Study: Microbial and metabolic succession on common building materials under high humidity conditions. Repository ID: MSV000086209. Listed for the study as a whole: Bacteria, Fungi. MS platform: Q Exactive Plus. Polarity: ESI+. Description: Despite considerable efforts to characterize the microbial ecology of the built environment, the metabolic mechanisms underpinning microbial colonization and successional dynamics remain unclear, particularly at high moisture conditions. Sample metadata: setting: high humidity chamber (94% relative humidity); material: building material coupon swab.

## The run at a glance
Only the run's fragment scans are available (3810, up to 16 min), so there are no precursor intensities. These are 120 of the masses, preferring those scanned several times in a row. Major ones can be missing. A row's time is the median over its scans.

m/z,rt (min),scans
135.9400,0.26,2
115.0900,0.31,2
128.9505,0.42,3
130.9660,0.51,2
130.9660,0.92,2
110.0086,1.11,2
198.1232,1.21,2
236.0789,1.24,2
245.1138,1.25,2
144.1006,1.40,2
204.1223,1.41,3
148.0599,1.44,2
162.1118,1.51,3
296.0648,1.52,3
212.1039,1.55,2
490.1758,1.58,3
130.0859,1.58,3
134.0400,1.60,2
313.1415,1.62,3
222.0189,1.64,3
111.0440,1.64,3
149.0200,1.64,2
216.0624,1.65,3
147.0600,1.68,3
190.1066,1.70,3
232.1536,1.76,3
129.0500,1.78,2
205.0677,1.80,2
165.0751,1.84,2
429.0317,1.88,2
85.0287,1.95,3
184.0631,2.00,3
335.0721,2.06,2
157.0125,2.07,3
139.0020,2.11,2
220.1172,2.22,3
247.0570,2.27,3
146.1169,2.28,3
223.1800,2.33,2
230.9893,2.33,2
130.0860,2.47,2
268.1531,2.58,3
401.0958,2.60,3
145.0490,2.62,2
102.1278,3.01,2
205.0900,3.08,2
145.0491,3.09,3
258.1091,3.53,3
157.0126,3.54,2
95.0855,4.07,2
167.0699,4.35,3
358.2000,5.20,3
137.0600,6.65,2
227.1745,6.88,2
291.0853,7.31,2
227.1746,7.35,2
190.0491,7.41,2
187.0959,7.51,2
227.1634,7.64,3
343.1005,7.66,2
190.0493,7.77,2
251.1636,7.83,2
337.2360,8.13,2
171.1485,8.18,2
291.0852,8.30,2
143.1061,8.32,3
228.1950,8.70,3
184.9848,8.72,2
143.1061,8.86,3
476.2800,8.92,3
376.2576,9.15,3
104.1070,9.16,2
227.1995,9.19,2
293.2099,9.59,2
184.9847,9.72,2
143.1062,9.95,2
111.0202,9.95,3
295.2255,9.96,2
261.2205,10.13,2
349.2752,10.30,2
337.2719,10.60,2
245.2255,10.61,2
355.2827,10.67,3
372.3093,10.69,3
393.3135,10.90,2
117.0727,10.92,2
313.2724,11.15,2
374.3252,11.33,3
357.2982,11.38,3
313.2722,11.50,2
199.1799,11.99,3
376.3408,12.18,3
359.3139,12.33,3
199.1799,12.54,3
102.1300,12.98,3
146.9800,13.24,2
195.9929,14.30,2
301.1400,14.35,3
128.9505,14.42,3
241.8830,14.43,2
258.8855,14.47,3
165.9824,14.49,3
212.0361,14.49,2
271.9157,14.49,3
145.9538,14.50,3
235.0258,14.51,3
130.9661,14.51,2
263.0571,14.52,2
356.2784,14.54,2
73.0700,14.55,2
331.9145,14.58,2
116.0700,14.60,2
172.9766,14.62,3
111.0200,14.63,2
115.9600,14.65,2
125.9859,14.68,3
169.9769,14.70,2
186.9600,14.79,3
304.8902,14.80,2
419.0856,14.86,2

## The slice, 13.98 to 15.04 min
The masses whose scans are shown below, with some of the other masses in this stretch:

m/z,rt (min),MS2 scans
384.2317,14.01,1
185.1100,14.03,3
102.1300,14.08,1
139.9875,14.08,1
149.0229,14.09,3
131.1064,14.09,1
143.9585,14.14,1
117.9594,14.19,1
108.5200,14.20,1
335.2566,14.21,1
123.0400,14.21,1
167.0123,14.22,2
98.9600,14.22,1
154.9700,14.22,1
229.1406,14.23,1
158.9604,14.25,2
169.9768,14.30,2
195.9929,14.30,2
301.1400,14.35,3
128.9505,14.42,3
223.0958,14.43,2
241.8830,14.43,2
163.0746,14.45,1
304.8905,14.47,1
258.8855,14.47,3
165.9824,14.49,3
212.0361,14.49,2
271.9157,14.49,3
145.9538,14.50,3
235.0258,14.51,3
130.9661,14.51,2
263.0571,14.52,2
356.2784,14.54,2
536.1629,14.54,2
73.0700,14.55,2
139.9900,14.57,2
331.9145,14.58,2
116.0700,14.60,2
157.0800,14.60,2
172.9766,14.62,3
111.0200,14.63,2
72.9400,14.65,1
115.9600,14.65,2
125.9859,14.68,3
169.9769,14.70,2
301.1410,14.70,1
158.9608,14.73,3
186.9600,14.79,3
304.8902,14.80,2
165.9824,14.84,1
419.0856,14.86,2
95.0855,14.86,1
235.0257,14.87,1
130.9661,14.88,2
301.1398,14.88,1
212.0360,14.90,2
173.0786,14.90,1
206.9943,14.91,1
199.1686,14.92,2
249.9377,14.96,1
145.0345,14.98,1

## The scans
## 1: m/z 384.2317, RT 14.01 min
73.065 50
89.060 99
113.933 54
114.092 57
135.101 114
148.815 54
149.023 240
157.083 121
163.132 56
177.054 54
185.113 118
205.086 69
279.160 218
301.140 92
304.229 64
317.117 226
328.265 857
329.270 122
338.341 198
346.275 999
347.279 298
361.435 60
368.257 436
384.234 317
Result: Fragments with one fitting formula: 163.132 C8H19O3+, 135.101 C6H15O3+, 114.092 C6H12NO+, 89.060 C4H9O2+.

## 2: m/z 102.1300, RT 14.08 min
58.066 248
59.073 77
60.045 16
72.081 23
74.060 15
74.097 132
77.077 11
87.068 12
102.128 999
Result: Ion C6H16N+, likely [M+H]+ of C6H15N; structure open. Confidence 0.86. Class: Organonitrogen compounds.
Chance of each structure for C6H15N [M+H]+: 31% Triethylamine, CCN(CC)CC | 23% hexylamine, CCCCCCN | 6% methanidyl(pentan-2-yl)azanium, [CH2-][NH2+]C(C)CCC | 3% N,N-dimethylbutylamine, CCCCN(C)C | 37% something else
Assigned peaks: 102.128: C6H16N+ precursor | 74.097: C4H12N+ (loss of C2H4) | 72.081: C4H10N+ (loss of C2H6) | 58.066: C3H8N+ (loss of C3H8)

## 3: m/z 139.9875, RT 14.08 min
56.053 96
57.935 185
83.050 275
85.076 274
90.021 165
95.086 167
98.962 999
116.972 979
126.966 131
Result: No annotation.

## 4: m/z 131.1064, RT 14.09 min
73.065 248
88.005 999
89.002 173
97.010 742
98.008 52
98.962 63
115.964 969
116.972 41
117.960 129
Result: Ion formula probably C7H15O2+. Possibly formed in the source. Some main peaks are unassigned, so the spectrum may be mixed.

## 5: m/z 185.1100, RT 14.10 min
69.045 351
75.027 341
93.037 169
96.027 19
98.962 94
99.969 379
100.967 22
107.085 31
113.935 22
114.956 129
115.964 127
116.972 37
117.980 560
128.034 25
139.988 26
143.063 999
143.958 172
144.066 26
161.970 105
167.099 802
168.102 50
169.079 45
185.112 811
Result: Mass differences fit H2O to 167.099, C3H6 to 143.063. Fragments with one fitting formula: 69.045 C3H5N2+.

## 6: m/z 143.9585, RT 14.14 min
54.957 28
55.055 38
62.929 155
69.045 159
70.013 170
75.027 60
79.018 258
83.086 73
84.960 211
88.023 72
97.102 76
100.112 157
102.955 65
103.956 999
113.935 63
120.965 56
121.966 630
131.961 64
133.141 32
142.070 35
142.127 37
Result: No annotation.

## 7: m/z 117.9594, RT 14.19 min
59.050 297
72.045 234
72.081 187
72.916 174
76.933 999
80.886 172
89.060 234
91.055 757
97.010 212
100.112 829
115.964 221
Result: No annotation.

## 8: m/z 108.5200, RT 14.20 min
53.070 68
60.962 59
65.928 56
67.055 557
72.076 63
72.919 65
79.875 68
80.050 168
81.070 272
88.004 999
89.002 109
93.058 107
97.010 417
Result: Unknown.

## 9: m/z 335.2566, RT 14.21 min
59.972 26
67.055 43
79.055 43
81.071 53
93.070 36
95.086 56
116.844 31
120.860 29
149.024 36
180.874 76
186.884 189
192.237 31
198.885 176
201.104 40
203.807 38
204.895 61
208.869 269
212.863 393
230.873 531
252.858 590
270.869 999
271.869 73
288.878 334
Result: Ion formula probably C21H35O3+. This spectrum alone may not be enough to confirm it. Some main peaks are unassigned, so the spectrum may be mixed.

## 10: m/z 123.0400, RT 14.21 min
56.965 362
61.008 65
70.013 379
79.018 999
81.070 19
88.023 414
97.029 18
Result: Likely magnesium adduct ion: MgC4H7N2O+. Confidence 0.75.

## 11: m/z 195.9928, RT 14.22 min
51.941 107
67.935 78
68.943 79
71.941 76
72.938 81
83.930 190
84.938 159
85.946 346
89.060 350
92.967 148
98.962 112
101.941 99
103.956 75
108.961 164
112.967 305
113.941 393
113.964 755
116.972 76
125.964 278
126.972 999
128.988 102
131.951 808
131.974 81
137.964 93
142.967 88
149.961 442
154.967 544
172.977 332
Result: Reads as inorganic or metal-containing ion. Confidence 0.80.

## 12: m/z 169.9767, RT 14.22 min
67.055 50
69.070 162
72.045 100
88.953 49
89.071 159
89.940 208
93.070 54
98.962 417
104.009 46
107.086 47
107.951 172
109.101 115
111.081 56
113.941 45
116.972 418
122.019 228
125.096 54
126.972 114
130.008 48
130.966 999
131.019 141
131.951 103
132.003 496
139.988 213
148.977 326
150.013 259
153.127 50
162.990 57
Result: Likely iron adduct ion: FeC4H6N2O2+. Confidence 0.97.

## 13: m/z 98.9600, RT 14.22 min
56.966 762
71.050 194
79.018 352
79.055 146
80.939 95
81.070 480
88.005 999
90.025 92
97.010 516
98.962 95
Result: No confident match or formula.

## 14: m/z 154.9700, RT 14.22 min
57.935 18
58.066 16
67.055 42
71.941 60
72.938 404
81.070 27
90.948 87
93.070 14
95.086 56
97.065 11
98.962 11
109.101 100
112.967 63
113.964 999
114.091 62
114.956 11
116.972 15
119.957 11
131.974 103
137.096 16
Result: Reads as inorganic or metal-containing ion. Confidence 0.80.

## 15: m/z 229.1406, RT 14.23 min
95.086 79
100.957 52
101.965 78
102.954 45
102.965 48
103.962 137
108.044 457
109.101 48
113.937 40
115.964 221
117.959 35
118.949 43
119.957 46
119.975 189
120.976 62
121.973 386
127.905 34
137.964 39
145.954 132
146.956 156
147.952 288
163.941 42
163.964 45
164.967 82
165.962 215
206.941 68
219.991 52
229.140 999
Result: Reads as inorganic or metal-containing ion. Confidence 0.80.

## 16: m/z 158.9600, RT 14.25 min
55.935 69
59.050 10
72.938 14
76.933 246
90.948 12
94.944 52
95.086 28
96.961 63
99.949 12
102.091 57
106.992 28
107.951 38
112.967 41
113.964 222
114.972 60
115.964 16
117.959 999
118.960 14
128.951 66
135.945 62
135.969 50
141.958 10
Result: Reads as inorganic or metal-containing ion. Confidence 0.80.

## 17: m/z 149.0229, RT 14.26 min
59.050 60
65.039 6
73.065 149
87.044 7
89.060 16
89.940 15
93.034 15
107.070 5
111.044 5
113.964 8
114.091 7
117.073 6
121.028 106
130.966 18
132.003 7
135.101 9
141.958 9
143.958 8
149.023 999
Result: Composition C8H5O3+; not identified further. This scan alone may not settle the call.

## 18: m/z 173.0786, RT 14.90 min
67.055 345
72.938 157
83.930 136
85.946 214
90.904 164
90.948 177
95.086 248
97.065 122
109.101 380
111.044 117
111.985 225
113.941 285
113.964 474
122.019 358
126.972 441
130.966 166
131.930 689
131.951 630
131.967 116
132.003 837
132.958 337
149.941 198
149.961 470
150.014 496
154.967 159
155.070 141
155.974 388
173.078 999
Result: Ion formula probably C6H14NaO4+. This spectrum alone may not be enough to confirm it. Some main peaks are unassigned, so the spectrum may be mixed.

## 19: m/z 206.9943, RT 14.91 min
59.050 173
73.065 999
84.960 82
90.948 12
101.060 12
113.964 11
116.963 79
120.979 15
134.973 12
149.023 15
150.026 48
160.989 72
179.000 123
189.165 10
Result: Mass differences fit CO to 179.000.

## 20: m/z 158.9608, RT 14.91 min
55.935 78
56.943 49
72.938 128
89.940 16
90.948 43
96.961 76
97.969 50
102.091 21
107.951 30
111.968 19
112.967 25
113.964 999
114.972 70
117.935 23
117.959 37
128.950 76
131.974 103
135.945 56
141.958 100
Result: Reads as inorganic or metal-containing ion. Confidence 0.80.

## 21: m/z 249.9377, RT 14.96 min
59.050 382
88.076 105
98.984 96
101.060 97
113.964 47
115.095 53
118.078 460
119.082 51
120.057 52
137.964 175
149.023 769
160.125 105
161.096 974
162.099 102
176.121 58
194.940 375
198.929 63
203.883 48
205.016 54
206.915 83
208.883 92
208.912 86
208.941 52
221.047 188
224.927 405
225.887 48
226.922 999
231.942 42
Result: No annotation.

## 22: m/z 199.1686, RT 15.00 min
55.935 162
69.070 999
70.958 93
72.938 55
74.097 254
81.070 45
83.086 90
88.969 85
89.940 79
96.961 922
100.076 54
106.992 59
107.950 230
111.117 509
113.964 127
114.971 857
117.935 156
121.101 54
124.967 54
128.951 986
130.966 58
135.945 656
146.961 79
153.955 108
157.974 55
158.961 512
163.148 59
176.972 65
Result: Ion formula probably C12H23O2+. Some main peaks are unassigned, so the spectrum may be mixed.

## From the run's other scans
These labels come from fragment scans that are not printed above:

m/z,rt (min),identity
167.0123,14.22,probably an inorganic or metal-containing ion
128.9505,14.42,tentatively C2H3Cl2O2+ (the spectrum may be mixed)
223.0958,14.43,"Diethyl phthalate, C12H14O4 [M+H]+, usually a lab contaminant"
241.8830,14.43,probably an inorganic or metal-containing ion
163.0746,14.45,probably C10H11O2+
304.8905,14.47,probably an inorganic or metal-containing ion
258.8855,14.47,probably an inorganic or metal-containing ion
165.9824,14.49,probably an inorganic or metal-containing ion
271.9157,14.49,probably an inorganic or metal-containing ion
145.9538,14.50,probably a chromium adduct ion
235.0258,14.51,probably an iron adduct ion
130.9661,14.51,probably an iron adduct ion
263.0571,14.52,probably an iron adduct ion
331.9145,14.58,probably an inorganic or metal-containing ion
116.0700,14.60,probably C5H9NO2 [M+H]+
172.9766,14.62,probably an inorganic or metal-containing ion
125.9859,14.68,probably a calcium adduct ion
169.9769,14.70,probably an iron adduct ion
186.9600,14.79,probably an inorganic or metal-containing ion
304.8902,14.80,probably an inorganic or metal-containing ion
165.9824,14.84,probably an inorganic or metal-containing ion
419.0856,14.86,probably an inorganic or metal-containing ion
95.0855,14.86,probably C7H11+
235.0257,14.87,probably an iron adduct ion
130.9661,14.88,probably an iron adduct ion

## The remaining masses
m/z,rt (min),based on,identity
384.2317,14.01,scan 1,unknown
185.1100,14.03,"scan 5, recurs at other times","unknown (perhaps background, or a peak's tail)"
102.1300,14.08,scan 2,probably C6H15N [M+H]+
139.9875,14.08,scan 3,unknown
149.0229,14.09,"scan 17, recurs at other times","probably C8H5O3+ (perhaps background, or a peak's tail)"
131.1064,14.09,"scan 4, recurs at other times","tentatively C7H15O2+ (the spectrum may be mixed) (perhaps background, or a peak's tail)"
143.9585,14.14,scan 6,unknown
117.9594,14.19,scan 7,unknown
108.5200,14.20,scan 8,unknown
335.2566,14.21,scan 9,tentatively C21H35O3+ (the spectrum may be mixed)
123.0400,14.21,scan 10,probably a magnesium adduct ion
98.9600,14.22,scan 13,unknown
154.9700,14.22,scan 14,probably an inorganic or metal-containing ion
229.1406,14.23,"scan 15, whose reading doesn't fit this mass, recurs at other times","unknown (perhaps background, or a peak's tail)"
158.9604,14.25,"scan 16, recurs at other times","probably an inorganic or metal-containing ion (perhaps background, or a peak's tail)"
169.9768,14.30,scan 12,probably an iron adduct ion
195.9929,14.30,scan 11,probably an inorganic or metal-containing ion
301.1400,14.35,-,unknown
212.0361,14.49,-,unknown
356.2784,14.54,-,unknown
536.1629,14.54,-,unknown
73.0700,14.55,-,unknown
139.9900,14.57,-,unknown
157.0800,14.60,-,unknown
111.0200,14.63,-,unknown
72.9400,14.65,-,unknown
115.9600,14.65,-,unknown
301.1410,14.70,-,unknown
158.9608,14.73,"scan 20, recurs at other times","probably an inorganic or metal-containing ion (perhaps background, or a peak's tail)"
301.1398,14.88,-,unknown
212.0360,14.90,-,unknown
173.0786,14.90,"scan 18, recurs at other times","tentatively C6H14NaO4+ (the spectrum may be mixed) (perhaps background, or a peak's tail)"
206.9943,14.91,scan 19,unknown
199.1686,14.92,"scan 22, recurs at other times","tentatively C12H23O2+ (the spectrum may be mixed) (perhaps background, or a peak's tail)"
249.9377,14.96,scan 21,unknown
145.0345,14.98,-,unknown